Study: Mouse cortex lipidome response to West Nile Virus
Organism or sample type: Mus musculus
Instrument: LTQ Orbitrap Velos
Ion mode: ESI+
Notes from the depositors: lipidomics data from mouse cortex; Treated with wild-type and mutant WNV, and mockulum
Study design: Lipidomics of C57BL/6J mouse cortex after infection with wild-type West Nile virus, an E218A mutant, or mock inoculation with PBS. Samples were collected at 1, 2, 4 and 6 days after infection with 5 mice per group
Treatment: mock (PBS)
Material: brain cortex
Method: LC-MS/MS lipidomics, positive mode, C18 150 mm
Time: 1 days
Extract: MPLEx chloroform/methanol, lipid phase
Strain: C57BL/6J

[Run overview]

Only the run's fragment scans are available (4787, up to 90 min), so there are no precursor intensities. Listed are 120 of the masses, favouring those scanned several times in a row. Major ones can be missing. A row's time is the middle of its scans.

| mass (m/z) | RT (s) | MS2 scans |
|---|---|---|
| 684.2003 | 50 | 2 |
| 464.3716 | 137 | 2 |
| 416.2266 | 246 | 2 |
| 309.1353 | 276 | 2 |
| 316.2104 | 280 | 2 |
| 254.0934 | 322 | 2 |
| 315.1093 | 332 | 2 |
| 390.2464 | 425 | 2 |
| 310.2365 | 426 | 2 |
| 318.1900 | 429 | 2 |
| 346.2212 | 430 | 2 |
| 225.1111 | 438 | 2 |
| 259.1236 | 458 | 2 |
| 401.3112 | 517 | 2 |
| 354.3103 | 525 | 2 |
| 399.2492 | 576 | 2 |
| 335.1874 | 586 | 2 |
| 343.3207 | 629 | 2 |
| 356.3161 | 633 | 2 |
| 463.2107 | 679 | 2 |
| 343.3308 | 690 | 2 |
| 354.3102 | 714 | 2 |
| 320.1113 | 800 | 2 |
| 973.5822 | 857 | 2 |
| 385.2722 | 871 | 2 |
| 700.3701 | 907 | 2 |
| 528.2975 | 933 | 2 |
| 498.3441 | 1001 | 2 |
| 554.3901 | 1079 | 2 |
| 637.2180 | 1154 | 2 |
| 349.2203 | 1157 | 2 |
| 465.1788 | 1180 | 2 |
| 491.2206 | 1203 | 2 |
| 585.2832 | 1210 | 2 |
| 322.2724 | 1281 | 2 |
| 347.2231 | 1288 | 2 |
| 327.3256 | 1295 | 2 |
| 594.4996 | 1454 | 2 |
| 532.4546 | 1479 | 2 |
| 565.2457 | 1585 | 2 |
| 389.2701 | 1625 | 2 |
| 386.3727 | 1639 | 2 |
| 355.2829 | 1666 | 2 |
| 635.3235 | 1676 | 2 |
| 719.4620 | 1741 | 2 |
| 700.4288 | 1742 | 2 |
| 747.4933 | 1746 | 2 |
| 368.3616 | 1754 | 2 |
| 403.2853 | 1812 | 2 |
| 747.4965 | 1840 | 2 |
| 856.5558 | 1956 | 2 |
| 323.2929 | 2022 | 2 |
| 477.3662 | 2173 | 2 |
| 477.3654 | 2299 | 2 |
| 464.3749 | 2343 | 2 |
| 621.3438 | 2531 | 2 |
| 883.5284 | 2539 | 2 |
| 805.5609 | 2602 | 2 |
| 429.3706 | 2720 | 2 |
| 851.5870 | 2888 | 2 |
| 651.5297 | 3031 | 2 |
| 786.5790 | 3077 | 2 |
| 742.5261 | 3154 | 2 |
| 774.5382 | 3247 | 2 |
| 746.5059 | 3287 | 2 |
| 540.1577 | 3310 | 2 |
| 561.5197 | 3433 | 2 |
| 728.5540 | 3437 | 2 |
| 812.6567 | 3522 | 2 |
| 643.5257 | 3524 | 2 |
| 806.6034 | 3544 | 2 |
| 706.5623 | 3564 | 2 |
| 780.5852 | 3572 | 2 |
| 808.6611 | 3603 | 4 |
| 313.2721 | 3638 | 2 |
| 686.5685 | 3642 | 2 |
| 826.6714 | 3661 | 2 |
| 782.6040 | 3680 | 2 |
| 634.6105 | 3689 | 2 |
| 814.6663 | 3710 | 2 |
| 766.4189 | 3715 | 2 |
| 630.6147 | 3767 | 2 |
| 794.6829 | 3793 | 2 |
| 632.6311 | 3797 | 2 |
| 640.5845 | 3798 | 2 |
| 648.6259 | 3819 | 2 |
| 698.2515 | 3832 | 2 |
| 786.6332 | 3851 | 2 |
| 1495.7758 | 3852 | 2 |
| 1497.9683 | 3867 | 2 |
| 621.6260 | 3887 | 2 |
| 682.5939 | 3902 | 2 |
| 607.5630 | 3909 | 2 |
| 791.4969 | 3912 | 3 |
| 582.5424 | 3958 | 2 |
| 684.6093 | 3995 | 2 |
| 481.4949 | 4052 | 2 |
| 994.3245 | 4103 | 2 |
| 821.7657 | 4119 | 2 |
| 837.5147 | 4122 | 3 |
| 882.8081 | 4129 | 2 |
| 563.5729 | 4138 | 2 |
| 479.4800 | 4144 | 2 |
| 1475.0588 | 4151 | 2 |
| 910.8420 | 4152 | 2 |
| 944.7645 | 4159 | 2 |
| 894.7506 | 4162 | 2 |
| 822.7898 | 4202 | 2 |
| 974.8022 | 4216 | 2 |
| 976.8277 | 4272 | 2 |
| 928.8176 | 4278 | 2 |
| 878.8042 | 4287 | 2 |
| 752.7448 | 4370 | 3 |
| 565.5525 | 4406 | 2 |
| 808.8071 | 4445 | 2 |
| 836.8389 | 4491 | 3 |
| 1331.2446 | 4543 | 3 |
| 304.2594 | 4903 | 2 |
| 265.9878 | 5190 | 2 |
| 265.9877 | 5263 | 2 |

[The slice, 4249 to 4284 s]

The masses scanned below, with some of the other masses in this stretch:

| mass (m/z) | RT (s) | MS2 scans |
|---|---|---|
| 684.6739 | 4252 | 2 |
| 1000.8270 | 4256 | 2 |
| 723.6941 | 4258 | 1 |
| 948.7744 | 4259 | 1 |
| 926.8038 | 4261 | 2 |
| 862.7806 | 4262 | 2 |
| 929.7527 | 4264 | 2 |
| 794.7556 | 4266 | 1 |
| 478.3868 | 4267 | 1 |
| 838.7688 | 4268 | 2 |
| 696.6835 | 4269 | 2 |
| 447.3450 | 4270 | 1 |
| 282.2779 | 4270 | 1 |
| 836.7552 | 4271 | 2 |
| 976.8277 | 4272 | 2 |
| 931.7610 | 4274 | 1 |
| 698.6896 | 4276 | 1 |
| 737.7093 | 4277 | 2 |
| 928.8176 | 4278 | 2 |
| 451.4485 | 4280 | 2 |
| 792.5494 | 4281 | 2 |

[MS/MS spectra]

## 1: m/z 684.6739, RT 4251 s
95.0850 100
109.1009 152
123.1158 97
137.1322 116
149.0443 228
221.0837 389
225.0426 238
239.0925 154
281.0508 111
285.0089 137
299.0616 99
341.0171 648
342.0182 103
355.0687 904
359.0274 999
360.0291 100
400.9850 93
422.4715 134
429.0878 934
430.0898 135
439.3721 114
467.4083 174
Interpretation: By mass alone: 137.1322 C10H17+, 123.1158 C9H15+, 109.1009 C8H13+, 95.0850 C7H11+.

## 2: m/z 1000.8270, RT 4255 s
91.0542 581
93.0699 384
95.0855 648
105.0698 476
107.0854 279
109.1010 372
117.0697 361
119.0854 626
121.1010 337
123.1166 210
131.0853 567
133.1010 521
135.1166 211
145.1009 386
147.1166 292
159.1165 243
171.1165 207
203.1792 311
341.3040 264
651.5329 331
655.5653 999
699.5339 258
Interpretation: Lipid: TG 62:10 (C65H106O6, [M+NH4]+).
Assigned peaks:
  91.0542 = C7H7+
  93.0699 = C7H9+
  95.0855 = C7H11+
  105.0698 = C8H9+
  107.0854 = C8H11+
  109.1010 = C8H13+
  117.0697 = C9H9+
  119.0854 = C9H11+
  121.1010 = C9H13+
  123.1166 = C9H15+
  131.0853 = C10H11+
  133.1010 = C10H13+
  135.1166 = C10H15+
  145.1009 = C11H13+
  147.1166 = C11H15+
  159.1165 = C12H15+
  171.1165 = C13H15+
  203.1792 = C15H23+
  341.3040 = C21H41O3+
  651.5329 = C43H71O4+
  655.5653 = C43H75O4+
  699.5339 = C47H71O4+

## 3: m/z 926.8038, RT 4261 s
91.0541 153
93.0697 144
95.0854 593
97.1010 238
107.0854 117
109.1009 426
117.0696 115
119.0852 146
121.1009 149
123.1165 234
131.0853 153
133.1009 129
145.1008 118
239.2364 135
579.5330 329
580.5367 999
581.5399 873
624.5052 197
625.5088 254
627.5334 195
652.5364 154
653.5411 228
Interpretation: Ion formula probably C59H106NO6+. Likely class: Glycerolipids. The selected precursor is its M+2 isotope peak.

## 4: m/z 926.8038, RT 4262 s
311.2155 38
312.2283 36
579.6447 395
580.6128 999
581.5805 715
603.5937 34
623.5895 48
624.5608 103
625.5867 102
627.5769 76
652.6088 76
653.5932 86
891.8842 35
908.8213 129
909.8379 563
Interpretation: Ion formula probably C59H106NO6+. The selected precursor is its M+2 isotope peak.

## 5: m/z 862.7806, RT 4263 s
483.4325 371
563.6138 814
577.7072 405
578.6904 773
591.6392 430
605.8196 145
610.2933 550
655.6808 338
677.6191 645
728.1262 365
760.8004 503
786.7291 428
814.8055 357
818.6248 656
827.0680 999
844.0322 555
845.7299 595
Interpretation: Ion formula probably C54H104NO6+.

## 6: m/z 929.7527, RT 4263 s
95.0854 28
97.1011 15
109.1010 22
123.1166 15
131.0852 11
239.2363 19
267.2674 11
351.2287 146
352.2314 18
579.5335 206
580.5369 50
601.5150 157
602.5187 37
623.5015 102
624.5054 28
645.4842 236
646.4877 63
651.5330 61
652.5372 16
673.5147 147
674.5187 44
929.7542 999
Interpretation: Ion formula probably C59H102NaO6+.
Assigned peaks:
  95.0854 = C7H11+
  97.1011 = C7H13+
  109.1010 = C8H13+
  123.1166 = C9H15+
  131.0852 = C10H11+
  239.2363 = C16H31O+
  267.2674 = C18H35O+
  351.2287 = C22H32NaO2+
  645.4842 = C41H66NaO4+
  673.5147 = C43H70NaO4+
  929.7542 = C59H102NaO6+ (precursor)

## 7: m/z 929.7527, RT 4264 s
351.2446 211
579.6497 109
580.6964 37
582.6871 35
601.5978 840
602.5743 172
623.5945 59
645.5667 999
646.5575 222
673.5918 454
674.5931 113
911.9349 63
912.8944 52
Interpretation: Composition C59H102NaO6+; not identified further. A better scan would help confirm this.

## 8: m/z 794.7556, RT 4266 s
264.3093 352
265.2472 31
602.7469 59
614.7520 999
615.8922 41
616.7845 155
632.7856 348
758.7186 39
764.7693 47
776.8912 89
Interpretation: Ion formula probably C50H100NO5+. A better scan would help confirm this.

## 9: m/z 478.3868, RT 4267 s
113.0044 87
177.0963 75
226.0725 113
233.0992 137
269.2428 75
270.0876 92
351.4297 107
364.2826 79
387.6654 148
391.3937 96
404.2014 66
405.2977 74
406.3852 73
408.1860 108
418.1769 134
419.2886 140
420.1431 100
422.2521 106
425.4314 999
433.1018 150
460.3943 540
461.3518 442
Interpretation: Ion formula probably C29H52NO4+.

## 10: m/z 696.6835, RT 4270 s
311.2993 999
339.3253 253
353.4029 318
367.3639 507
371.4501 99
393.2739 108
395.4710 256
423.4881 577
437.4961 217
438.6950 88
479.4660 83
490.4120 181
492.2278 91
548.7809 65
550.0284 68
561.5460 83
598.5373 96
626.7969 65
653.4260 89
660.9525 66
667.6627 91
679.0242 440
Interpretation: Ion formula probably C44H90NO4+. Much of the strong signal is not assigned to this ion.

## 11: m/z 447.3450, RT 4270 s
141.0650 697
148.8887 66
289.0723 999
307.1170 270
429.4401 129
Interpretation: Ion formula probably C28H47O4+. A better scan would help confirm this. Much of the strong signal is not assigned to this ion.

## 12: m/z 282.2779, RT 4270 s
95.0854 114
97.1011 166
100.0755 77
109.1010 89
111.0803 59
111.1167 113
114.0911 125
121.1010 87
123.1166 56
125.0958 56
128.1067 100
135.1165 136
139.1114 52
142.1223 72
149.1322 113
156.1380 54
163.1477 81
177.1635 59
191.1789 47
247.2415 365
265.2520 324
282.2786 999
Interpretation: A weak lead: FA 18:1 amide, C18H35NO, [M+H]+.
Assigned peaks:
  95.0854 = C7H11+
  97.1011 = C7H13+
  100.0755 = C5H10NO+
  109.1010 = C8H13+
  111.0803 = C7H11O+
  111.1167 = C8H15+
  114.0911 = C6H12NO+
  121.1010 = C9H13+
  123.1166 = C9H15+
  125.0958 = C8H13O+
  128.1067 = C7H14NO+
  135.1165 = C10H15+
  139.1114 = C9H15O+
  142.1223 = C8H16NO+
  149.1322 = C11H17+
  156.1380 = C9H18NO+
  247.2415 = C18H31+
  265.2520 = C18H33O+
  282.2786 = C18H36NO+ (precursor)

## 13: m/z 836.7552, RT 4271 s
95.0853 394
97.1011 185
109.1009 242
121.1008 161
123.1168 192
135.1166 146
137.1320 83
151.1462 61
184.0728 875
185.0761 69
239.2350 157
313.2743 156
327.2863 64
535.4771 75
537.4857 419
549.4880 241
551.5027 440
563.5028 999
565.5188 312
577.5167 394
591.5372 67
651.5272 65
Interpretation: By mass alone: 137.1320 C10H17+, 135.1166 C10H15+, 123.1168 C9H15+, 121.1008 C9H13+, 109.1009 C8H13+, 97.1011 C7H13+, 95.0853 C7H11+.

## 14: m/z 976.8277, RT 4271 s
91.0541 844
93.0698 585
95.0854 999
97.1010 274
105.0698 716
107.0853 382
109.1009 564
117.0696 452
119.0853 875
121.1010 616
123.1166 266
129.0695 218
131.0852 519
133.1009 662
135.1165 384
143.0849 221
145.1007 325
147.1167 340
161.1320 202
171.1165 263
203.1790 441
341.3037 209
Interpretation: Ion formula probably C63H110NO6+.
Assigned peaks:
  91.0541 = C7H7+
  93.0698 = C7H9+
  95.0854 = C7H11+
  97.1010 = C7H13+
  105.0698 = C8H9+
  107.0853 = C8H11+
  109.1009 = C8H13+
  117.0696 = C9H9+
  119.0853 = C9H11+
  121.1010 = C9H13+
  123.1166 = C9H15+
  129.0695 = C10H9+
  131.0852 = C10H11+
  133.1009 = C10H13+
  135.1165 = C10H15+
  143.0849 = C11H11+
  145.1007 = C11H13+
  147.1167 = C11H15+
  161.1320 = C12H17+
  171.1165 = C13H15+
  203.1790 = C15H23+
  341.3037 = C21H41O3+

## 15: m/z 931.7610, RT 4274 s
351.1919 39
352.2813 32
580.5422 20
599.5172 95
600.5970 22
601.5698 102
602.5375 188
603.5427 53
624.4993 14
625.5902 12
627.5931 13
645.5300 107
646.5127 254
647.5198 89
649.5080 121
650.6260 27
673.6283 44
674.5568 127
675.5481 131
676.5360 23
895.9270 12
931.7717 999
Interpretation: Ion formula probably C59H102NaO6+.

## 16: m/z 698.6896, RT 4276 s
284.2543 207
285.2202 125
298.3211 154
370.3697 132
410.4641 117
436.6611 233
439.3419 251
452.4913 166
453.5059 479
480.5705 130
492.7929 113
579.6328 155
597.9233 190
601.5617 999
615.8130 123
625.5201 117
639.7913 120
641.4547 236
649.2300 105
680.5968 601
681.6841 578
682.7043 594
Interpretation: Ion formula probably C44H90NO4+. The selected precursor is its M+2 isotope peak.

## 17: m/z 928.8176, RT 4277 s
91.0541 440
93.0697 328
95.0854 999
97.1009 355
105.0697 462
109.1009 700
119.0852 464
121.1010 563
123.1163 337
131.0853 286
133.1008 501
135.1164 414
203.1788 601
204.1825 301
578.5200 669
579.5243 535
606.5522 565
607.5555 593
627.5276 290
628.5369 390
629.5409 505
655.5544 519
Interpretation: Ion formula probably C59H108NO6+. The selected precursor is its M+2 isotope peak.

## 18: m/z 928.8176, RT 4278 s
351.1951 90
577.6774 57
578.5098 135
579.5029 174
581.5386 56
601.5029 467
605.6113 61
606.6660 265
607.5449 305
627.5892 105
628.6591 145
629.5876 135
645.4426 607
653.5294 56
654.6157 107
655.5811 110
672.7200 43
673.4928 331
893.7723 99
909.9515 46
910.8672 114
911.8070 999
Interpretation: Ion formula probably C59H108NO6+. The selected precursor is its M+2 isotope peak.

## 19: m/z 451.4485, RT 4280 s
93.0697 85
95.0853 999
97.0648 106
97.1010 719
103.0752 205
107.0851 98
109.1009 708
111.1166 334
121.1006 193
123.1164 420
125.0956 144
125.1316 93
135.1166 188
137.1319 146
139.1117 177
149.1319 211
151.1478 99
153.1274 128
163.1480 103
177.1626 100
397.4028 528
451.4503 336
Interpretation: Ion formula probably C30H59O2+. A better scan would help confirm this.
Assigned peaks:
  93.0697 = C7H9+
  95.0853 = C7H11+
  97.0648 = C6H9O+
  97.1010 = C7H13+
  103.0752 = C5H11O2+
  107.0851 = C8H11+
  109.1009 = C8H13+
  111.1166 = C8H15+
  121.1006 = C9H13+
  123.1164 = C9H15+
  125.0956 = C8H13O+
  125.1316 = C9H17+
  135.1166 = C10H15+
  137.1319 = C10H17+
  139.1117 = C9H15O+
  149.1319 = C11H17+
  151.1478 = C11H19+
  153.1274 = C10H17O+
  163.1480 = C12H19+
  177.1626 = C13H21+
  397.4028 = C26H53O2+
  451.4503 = C30H59O2+ (precursor)
Ranked candidates for C30H58O2 [M+H]+:
  Cetyl myristoleate, CCCCC=CCCCCCCCC(=O)OCCCCCCCCCCCCCCCC (8%)
  Lauryl oleate, CCCCCCCCC=CCCCCCCCC(=O)OCCCCCCCCCCCC (4%)
  something else (88%)

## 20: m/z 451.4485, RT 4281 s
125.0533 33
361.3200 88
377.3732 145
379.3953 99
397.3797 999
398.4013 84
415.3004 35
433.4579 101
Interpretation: Ion formula probably C30H59O2+. A better scan would help confirm this. Much of the strong signal is not assigned to this ion.

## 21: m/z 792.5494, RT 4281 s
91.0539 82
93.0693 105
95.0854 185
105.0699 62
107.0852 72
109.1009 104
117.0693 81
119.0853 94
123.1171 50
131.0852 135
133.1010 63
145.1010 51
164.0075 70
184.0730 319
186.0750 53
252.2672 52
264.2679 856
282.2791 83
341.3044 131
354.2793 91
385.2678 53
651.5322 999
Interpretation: Composition C45H79NO8P+; not identified further. Likely class: Glycerophospholipids.
Assigned peaks:
  91.0539 = C7H7+
  93.0693 = C7H9+
  95.0854 = C7H11+
  105.0699 = C8H9+
  107.0852 = C8H11+
  109.1009 = C8H13+
  117.0693 = C9H9+
  119.0853 = C9H11+
  123.1171 = C9H15+
  131.0852 = C10H11+
  133.1010 = C10H13+
  145.1010 = C11H13+
  184.0730 = C5H15NO4P+
  252.2672 = C17H34N+
  264.2679 = C18H34N+
  282.2791 = C18H36NO+
  341.3044 = C21H41O3+
  354.2793 = C24H36NO+

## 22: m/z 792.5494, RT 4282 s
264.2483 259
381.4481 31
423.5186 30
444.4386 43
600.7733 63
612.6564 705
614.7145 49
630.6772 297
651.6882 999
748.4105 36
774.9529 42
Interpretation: Composition C45H79NO8P+; not identified further. A better scan would help confirm this. Much of the strong signal is not assigned to this ion.

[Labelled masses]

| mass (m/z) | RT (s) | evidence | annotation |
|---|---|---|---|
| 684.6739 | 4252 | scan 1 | no label |
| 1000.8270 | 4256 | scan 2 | TG 62:10, C65H106O6 [M+NH4]+ |
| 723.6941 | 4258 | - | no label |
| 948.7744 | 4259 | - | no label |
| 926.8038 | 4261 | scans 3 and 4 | perhaps an isotope peak of C59H106NO6+ |
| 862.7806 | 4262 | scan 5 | tentatively C54H104NO6+ |
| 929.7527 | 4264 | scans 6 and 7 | tentatively C59H102NaO6+ |
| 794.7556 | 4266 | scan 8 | tentatively C50H100NO5+ |
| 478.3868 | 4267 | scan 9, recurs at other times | tentatively C29H52NO4+ (perhaps background, or a peak's tail) |
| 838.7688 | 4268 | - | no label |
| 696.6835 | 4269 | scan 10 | tentatively C44H90NO4+ (the spectrum may be mixed) |
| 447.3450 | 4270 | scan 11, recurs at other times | tentatively C28H47O4+ (the spectrum may be mixed) (perhaps background, or a peak's tail) |
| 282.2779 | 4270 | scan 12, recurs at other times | tentatively FA 18:1 amide, C18H35NO [M+H]+, usually a lab contaminant (perhaps background, or a peak's tail) |
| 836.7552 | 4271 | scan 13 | no label |
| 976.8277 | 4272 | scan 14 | tentatively C63H110NO6+ |
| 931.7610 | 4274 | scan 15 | perhaps an isotope peak of C59H102NaO6+ |
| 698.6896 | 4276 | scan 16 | perhaps an isotope peak of C44H90NO4+ |
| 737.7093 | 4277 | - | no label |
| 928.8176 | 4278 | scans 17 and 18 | perhaps an isotope peak of C59H108NO6+ |
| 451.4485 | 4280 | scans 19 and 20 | tentatively C30H59O2+ |
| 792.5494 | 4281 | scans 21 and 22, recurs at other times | C45H79NO8P+ (perhaps background, or a peak's tail) |